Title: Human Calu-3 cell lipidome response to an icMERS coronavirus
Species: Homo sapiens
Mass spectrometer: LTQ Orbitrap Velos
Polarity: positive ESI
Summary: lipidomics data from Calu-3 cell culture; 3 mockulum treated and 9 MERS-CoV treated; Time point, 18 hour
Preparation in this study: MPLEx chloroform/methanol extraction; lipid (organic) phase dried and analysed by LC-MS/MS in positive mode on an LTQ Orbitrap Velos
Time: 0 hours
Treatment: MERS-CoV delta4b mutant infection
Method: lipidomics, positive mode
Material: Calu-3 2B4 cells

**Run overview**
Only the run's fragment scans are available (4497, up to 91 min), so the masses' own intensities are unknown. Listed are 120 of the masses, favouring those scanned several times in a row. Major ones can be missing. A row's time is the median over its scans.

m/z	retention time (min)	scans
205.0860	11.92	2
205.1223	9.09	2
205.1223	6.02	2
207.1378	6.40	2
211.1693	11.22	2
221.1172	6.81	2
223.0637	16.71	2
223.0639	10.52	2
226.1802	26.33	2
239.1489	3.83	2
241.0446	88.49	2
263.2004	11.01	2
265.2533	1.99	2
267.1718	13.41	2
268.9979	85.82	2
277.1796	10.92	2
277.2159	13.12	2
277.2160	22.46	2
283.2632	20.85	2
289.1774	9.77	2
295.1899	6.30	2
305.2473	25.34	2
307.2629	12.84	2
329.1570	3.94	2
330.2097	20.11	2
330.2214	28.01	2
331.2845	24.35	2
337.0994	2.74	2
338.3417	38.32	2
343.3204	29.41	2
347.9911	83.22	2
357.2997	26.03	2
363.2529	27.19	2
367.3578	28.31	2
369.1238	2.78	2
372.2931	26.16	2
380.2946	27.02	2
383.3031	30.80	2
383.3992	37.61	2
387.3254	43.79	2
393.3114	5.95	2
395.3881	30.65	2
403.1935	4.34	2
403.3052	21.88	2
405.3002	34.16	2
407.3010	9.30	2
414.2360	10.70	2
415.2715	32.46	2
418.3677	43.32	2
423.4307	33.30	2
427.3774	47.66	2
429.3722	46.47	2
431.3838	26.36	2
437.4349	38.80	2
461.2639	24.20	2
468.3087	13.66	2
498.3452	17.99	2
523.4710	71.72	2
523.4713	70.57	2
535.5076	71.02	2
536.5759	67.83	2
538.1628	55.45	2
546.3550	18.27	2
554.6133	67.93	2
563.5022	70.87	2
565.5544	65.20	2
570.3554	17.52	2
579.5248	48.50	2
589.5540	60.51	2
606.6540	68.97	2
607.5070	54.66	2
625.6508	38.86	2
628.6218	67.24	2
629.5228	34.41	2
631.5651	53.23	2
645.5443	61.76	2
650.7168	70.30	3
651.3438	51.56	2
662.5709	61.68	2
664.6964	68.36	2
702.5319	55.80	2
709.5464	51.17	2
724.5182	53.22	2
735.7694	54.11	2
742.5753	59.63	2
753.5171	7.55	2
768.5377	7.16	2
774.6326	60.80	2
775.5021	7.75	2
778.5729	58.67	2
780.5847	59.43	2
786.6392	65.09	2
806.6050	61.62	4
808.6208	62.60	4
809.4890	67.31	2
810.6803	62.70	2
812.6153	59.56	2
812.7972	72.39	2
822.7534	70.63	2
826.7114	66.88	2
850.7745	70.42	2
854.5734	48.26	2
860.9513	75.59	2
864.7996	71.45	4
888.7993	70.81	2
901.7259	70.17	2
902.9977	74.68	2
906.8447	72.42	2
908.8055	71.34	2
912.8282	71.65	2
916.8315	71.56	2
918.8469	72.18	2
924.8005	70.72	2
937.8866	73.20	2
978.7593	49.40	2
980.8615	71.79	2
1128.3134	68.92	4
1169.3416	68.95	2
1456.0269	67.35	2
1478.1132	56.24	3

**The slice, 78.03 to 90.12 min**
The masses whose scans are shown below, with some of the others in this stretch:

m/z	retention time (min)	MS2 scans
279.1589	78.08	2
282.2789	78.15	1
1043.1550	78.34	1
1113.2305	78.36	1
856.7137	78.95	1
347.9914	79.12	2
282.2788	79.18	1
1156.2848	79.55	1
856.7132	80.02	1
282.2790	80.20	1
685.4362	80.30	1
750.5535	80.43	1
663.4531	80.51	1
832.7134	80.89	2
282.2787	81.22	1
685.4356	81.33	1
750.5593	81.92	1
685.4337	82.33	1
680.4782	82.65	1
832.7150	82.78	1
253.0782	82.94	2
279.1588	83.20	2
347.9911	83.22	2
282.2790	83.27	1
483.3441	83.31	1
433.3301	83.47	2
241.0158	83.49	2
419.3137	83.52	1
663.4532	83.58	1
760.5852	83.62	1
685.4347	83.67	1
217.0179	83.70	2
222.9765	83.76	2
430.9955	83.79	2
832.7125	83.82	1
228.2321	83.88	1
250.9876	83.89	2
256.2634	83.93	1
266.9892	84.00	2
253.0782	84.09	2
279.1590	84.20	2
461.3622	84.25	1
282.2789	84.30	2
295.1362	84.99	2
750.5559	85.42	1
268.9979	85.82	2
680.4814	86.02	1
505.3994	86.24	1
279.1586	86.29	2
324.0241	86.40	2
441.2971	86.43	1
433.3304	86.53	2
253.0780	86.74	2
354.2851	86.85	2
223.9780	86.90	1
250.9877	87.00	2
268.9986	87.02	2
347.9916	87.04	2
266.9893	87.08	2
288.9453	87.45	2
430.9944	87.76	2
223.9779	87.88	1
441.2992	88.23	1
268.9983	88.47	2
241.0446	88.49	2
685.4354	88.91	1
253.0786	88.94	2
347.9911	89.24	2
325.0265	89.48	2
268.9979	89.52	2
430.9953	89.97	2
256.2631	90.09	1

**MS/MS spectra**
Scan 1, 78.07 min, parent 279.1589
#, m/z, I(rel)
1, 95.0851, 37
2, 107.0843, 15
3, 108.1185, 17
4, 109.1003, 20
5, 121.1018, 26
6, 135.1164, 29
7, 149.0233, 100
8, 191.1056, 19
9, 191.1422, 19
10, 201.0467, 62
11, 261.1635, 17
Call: Ion C16H23O4+, likely [M+H]+ of C16H22O4; structure open. Estimated probability 0.94. Likely class: Benzene and substituted derivatives.
Structure candidates for C16H22O4 [M+H]+, most likely first: 0.18 Dibutyl phthalate, CCCCOC(=O)c1ccccc1C(=O)OCCCC | 0.82 other

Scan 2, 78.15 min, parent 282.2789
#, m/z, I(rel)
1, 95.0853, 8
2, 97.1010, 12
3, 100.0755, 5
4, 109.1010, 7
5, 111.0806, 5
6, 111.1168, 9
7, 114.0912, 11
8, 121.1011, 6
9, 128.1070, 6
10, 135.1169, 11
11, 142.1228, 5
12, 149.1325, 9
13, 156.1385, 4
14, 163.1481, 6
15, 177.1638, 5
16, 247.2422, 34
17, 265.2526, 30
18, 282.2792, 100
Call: Lipid FA 18:1 amide (C18H35NO, [M+H]+), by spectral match.

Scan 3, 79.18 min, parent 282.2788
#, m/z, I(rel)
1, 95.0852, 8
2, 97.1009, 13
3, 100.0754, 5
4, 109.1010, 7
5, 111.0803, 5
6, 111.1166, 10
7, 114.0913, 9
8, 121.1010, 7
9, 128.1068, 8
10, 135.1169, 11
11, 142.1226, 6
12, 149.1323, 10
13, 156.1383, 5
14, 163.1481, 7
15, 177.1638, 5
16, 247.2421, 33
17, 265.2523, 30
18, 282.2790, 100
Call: [M+H]+ of FA 18:1 amide, C18H35NO; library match, given at the level the spectrum supports.

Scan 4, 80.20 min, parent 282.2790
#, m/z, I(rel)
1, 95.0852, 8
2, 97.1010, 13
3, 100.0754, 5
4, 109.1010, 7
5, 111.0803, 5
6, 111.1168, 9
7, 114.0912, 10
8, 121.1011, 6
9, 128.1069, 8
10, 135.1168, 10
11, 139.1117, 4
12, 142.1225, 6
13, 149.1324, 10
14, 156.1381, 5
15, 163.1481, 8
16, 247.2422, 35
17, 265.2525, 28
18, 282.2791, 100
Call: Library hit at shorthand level: FA 18:1 amide | C18H35NO | [M+H]+. Double-bond position and branching are not determined.

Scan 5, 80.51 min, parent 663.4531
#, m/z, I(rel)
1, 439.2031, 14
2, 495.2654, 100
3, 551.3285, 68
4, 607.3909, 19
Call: Level 2: Tris(2,4-di-tert-butylphenyl)phosphate | C42H63O4P | [M+H]+ | CC(C)(C)c1ccc(OP(=O)(Oc2ccc(C(C)(C)C)cc2C(C)(C)C)Oc2ccc(C(C)(C)C)cc2C(C)(C)C)c(C(C)(C)C)c1 Stereochemistry is not determined.

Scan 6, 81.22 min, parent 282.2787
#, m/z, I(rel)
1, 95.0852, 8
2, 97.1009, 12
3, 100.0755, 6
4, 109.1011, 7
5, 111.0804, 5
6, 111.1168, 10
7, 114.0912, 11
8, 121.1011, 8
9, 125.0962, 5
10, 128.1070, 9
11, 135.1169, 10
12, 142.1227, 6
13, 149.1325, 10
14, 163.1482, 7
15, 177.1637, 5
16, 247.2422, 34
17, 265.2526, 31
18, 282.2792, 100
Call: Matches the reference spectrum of FA 18:1 amide: C18H35NO, ion [M+H]+.

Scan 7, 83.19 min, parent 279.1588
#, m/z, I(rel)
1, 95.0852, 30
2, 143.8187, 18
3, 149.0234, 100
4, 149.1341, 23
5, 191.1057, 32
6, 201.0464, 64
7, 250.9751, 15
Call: Ion C16H23O4+, likely [M+H]+ of C16H22O4; structure open. Estimated probability 0.91.

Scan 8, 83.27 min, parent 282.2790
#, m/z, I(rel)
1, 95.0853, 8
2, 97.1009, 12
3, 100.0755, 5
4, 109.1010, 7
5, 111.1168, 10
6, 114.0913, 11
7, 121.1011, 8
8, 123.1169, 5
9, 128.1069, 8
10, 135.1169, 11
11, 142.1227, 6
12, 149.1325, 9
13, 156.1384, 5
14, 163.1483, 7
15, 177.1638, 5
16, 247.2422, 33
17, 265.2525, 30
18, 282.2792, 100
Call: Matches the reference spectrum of FA 18:1 amide: C18H35NO, ion [M+H]+. The chain is known only by its carbons and double bonds.

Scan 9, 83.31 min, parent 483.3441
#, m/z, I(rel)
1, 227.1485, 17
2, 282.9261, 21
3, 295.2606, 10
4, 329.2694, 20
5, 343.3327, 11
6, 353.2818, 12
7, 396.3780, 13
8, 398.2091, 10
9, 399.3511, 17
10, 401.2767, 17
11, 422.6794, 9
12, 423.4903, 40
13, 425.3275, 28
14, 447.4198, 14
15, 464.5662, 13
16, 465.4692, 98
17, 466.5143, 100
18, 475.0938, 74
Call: Ion formula probably C29H48NaO4+. This ion alone may not settle the call.

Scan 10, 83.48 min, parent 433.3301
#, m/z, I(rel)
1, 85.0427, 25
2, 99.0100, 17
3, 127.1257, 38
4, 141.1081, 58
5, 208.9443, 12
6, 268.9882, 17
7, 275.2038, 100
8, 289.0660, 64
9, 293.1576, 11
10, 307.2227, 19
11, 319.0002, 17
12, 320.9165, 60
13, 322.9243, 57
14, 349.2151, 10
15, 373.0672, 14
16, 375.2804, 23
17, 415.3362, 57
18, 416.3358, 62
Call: Ion formula probably C27H45O4+. This scan alone may not settle the call. Much of the strong signal is not assigned to this ion.

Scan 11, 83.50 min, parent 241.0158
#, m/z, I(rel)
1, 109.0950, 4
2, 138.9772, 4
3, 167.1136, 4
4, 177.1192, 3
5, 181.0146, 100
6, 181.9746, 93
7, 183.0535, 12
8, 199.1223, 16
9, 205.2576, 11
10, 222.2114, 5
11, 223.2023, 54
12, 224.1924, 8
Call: Likely inorganic or metal-containing ion. This scan alone may not settle the call. Estimated probability 0.76.

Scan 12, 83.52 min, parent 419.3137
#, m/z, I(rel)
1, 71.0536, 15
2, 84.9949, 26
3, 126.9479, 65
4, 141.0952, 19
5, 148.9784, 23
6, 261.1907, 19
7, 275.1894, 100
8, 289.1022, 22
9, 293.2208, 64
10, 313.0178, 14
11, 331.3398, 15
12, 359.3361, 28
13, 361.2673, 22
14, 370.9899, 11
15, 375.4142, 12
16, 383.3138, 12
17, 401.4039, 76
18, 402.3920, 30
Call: Ion formula probably C26H43O4+. This scan alone may not settle the call. Much of the strong signal is not assigned to this ion.

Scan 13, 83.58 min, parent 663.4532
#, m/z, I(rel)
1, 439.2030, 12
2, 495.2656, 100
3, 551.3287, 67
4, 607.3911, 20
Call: Precursor loses C4H8 to 607.3911. Tentatively Tris(2,4-di-tert-butylphenyl)phosphate, CC(C)(C)c1ccc(OP(=O)(Oc2ccc(C(C)(C)C)cc2C(C)(C)C)Oc2ccc(C(C)(C)C)cc2C(C)(C)C)c(C(C)(C)C)c1 (C42H63O4P, [M+H]+). Estimated probability 0.54.
Structure candidates for C42H63O4P [M+H]+, most likely first: 0.54 Tris(2,4-di-tert-butylphenyl)phosphate, CC(C)(C)c1ccc(OP(=O)(Oc2ccc(C(C)(C)C)cc2C(C)(C)C)Oc2ccc(C(C)(C)C)cc2C(C)(C)C)c(C(C)(C)C)c1 | 0.04 tris(3,5-ditert-butylphenyl) phosphate, CC(C)(C)c1cc(OP(=O)(Oc2cc(C(C)(C)C)cc(C(C)(C)C)c2)Oc2cc(C(C)(C)C)cc(C(C)(C)C)c2)cc(C(C)(C)C)c1 | 0.42 other

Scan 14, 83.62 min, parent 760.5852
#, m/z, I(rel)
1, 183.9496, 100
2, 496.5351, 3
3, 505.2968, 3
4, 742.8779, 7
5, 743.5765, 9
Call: Ion formula probably C42H83NO8P+. Much of the strong signal is not assigned to this ion.

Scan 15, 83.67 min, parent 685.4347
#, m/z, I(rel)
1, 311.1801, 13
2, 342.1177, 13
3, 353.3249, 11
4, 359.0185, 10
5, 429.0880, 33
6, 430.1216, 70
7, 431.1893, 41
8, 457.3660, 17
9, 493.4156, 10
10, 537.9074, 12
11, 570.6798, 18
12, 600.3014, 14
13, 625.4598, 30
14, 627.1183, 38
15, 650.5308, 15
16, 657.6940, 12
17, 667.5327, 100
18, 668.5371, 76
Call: Ion formula C42H63NaO4P+; adduct and structure open. This ion alone may not settle the call.

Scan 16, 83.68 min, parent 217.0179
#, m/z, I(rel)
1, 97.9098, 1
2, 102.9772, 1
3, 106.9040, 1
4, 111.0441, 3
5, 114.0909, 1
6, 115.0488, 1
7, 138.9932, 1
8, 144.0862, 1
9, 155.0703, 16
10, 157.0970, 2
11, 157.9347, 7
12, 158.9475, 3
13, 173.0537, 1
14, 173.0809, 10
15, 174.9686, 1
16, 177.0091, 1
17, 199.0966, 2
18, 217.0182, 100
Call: Fragments with one fitting formula: 111.0441 C6H7O2+. No formula scored well. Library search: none.

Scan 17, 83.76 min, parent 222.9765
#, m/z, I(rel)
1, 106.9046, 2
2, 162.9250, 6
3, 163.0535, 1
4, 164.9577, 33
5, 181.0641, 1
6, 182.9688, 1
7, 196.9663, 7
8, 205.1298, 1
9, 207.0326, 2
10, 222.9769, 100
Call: Likely inorganic or metal-containing ion. Estimated probability 0.80.

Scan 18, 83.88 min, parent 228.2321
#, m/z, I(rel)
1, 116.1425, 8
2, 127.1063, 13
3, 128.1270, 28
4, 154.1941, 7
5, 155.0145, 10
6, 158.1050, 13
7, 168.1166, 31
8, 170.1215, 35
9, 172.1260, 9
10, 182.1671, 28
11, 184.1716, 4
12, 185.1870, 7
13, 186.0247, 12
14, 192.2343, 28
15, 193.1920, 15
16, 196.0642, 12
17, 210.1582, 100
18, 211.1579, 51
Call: Ion formula probably C14H30NO+. Much of the strong signal is not assigned to this ion.

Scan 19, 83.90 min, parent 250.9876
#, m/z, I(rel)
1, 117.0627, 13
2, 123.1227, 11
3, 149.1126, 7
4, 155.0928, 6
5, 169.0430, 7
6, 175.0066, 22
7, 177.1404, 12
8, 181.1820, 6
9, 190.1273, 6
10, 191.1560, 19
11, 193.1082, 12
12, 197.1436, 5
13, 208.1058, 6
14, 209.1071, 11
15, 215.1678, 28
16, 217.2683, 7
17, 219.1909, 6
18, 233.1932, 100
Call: Likely inorganic or metal-containing ion. This scan alone may not settle the call. Estimated probability 0.78.

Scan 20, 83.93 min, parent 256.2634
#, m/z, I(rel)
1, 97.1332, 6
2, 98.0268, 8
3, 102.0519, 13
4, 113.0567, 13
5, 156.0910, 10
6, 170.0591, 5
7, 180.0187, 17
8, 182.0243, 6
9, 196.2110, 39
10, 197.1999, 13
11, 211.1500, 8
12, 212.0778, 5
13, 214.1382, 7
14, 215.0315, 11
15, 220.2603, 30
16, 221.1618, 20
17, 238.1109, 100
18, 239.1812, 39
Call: Ion formula probably C16H34NO+. This scan alone may not settle the call. Much of the strong signal is not assigned to this ion.

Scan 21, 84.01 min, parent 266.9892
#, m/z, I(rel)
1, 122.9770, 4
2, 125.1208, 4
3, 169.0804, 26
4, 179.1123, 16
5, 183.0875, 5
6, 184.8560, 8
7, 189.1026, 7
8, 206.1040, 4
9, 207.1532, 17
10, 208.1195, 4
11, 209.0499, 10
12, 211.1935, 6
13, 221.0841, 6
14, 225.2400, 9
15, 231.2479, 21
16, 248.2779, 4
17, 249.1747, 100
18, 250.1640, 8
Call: Likely inorganic or metal-containing ion. This scan alone may not settle the call. Estimated probability 0.78.

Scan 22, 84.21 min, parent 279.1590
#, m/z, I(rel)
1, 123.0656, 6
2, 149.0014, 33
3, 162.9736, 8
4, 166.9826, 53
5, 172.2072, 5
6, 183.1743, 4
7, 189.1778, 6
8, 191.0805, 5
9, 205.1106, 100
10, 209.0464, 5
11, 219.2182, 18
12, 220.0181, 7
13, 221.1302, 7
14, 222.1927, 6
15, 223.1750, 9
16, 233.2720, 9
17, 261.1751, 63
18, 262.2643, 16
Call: Ion formula C16H23O4+; adduct and structure open. This scan alone may not settle the call. Much of the strong signal is not assigned to this ion.

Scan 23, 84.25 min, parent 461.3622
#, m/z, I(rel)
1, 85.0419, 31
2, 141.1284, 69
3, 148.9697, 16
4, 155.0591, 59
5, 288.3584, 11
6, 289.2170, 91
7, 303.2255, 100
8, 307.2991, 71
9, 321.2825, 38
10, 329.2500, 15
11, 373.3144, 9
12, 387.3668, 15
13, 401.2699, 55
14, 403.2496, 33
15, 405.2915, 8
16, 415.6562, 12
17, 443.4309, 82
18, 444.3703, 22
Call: Ion formula probably C29H49O4+. Much of the strong signal is not assigned to this ion.

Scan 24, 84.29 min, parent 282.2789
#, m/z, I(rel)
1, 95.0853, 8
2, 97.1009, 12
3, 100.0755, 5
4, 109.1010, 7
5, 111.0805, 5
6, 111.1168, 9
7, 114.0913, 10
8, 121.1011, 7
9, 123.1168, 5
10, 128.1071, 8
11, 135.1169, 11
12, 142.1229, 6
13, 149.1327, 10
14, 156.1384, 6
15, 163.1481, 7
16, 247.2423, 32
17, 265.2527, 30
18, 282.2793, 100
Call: Precursor loses NH3 to 265.2527, H2O + NH3 to 247.2423. Tentatively the lipid FA 18:1 amide (C18H35NO, [M+H]+). Estimated probability 0.61.

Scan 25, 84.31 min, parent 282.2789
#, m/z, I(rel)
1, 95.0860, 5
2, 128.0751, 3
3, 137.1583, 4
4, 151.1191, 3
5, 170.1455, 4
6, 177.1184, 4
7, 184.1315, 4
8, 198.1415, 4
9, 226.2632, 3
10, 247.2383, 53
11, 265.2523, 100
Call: Ion formula C18H36NO+; adduct and structure open. Estimated probability 1.00. Likely class: Fatty Acyls.

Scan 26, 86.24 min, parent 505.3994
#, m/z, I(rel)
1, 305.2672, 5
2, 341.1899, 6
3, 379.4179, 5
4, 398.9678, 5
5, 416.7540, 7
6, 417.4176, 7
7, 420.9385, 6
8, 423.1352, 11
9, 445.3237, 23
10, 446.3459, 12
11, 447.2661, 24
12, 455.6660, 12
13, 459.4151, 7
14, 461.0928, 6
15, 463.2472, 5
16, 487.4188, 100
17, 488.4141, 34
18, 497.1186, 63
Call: Ion formula probably C30H53N2O4+. This scan alone may not settle the call. Much of the strong signal is not assigned to this ion.

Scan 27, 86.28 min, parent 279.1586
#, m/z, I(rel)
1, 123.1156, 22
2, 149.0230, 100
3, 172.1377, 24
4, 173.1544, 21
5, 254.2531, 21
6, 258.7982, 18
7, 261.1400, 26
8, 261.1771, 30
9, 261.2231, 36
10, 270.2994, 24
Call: Ion C16H23O4+, likely [M+H]+ of C16H22O4; structure open.

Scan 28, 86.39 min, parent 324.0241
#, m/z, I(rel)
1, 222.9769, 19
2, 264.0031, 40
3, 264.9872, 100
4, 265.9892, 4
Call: Precursor loses C2H4O2 to 264.0031. Tentative formulas, best first: C11H12NNaO7P+ 0.34; C6H16NO10P2+ 0.12. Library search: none.

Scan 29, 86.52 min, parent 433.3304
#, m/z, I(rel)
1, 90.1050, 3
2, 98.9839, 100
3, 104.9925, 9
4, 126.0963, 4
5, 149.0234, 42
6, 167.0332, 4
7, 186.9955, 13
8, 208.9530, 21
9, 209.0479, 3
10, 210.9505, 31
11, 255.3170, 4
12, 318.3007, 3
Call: Ion formula probably C27H45O4+. This scan alone may not settle the call. Much of the strong signal is not assigned to this ion.

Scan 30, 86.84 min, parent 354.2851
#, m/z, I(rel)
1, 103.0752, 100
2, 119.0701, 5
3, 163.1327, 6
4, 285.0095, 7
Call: Ion formula probably C17H40NO6+. Estimated probability 0.68. Likely class: Organooxygen compounds.
Structure candidates for C17H36O6 [M+NH4]+, most likely first: 0.47 CCCCOCCOCCOCOCCOCCOCCCC | 0.53 other

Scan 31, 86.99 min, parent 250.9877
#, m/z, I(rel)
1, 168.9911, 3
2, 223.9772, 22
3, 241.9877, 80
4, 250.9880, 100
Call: Likely inorganic or metal-containing ion. Estimated probability 0.80.

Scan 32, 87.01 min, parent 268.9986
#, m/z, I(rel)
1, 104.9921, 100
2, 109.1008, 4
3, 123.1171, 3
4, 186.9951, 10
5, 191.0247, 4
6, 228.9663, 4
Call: Probably not a sample metabolite as such: salt cluster ion, C6H9O6Na4+. Estimated probability 0.97.

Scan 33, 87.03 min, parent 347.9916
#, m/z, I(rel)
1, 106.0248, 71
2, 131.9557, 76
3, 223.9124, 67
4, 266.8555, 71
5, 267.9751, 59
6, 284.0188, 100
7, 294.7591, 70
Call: Likely inorganic or metal-containing ion. Estimated probability 0.65.

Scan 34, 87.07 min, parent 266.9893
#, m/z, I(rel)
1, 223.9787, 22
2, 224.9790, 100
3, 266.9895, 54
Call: Likely inorganic or metal-containing ion. Estimated probability 0.80.

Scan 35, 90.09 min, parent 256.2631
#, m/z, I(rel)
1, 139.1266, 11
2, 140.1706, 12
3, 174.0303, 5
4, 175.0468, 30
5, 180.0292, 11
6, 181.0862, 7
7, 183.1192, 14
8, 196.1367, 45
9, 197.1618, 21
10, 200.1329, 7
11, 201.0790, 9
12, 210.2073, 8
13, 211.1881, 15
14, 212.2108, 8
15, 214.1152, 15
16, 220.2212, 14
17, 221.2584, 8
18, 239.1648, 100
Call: Ion formula probably C16H34NO+. Much of the strong signal is not assigned to this ion.

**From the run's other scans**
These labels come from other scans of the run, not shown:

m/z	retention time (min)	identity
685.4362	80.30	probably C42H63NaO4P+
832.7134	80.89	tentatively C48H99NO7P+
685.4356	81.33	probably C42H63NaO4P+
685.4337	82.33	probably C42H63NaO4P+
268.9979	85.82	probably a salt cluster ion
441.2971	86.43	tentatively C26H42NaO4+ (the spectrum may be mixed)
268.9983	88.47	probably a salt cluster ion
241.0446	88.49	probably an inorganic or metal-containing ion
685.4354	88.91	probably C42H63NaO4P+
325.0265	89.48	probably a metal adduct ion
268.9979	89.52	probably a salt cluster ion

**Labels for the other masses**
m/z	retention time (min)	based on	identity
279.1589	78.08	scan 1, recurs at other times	probably C16H22O4 [M+H]+ (perhaps background, or a peak's tail)
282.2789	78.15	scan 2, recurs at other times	putatively FA 18:1 amide, C18H35NO [M+H]+, usually a lab contaminant (perhaps background, or a peak's tail)
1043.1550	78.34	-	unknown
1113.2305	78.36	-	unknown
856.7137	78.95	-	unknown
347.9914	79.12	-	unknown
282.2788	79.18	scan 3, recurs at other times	putatively FA 18:1 amide, C18H35NO [M+H]+, usually a lab contaminant (perhaps background, or a peak's tail)
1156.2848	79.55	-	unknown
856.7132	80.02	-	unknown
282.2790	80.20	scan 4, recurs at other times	putatively FA 18:1 amide, C18H35NO [M+H]+, usually a lab contaminant (perhaps background, or a peak's tail)
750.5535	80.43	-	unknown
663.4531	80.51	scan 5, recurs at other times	putatively Tris(2,4-di-tert-butylphenyl)phosphate, C42H63O4P [M+H]+, usually a lab contaminant (perhaps background, or a peak's tail)
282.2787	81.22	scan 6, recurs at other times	putatively FA 18:1 amide, C18H35NO [M+H]+, usually a lab contaminant (perhaps background, or a peak's tail)
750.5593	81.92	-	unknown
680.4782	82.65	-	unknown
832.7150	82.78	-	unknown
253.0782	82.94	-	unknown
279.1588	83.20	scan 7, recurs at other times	probably C16H22O4 [M+H]+ (perhaps background, or a peak's tail)
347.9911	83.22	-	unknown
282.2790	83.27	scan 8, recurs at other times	putatively FA 18:1 amide, C18H35NO [M+H]+, usually a lab contaminant (perhaps background, or a peak's tail)
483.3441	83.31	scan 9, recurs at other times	tentatively C29H48NaO4+ (perhaps background, or a peak's tail)
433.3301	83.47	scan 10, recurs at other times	tentatively C27H45O4+ (the spectrum may be mixed) (perhaps background, or a peak's tail)
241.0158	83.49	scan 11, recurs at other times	probably an inorganic or metal-containing ion (perhaps background, or a peak's tail)
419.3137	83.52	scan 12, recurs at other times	tentatively C26H43O4+ (the spectrum may be mixed) (perhaps background, or a peak's tail)
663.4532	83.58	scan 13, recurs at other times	tentatively Tris(2,4-di-tert-butylphenyl)phosphate, C42H63O4P [M+H]+, usually a lab contaminant (perhaps background, or a peak's tail)
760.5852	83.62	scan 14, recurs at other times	tentatively C42H83NO8P+ (the spectrum may be mixed) (perhaps background, or a peak's tail)
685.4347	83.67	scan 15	probably C42H63NaO4P+
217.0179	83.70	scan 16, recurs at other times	unknown (perhaps background, or a peak's tail)
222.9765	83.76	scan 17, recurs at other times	probably an inorganic or metal-containing ion (perhaps background, or a peak's tail)
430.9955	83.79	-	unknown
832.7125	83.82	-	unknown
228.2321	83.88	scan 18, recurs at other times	tentatively C14H30NO+ (the spectrum may be mixed) (perhaps background, or a peak's tail)
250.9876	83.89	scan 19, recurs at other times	probably an inorganic or metal-containing ion (perhaps background, or a peak's tail)
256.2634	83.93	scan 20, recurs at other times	tentatively C16H34NO+ (the spectrum may be mixed) (perhaps background, or a peak's tail)
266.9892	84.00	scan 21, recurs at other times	probably an inorganic or metal-containing ion (perhaps background, or a peak's tail)
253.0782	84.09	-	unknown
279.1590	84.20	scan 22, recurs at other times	probably C16H23O4+ (the spectrum may be mixed) (perhaps background, or a peak's tail)
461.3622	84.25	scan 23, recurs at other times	tentatively C29H49O4+ (the spectrum may be mixed) (perhaps background, or a peak's tail)
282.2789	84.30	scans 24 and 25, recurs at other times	tentatively FA 18:1 amide, C18H35NO [M+H]+, usually a lab contaminant (perhaps background, or a peak's tail)
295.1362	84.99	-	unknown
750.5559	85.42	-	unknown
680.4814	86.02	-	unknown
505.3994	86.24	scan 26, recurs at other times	tentatively C30H53N2O4+ (the spectrum may be mixed) (perhaps background, or a peak's tail)
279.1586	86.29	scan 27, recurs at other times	probably C16H22O4 [M+H]+ (perhaps background, or a peak's tail)
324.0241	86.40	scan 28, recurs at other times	unknown (perhaps background, or a peak's tail)
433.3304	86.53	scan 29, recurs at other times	tentatively C27H45O4+ (the spectrum may be mixed) (perhaps background, or a peak's tail)
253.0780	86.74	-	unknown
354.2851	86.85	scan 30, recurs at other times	tentatively C17H40NO6+ (perhaps background, or a peak's tail)
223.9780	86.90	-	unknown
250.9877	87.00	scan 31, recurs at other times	probably an inorganic or metal-containing ion (perhaps background, or a peak's tail)
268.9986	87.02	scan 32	probably a salt cluster ion
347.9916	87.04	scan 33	probably an inorganic or metal-containing ion
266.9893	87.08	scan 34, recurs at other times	probably an inorganic or metal-containing ion (perhaps background, or a peak's tail)
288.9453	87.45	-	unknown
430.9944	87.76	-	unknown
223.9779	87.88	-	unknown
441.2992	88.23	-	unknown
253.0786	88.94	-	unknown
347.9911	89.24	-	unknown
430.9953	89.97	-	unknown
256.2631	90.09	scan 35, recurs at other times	tentatively C16H34NO+ (the spectrum may be mixed) (perhaps background, or a peak's tail)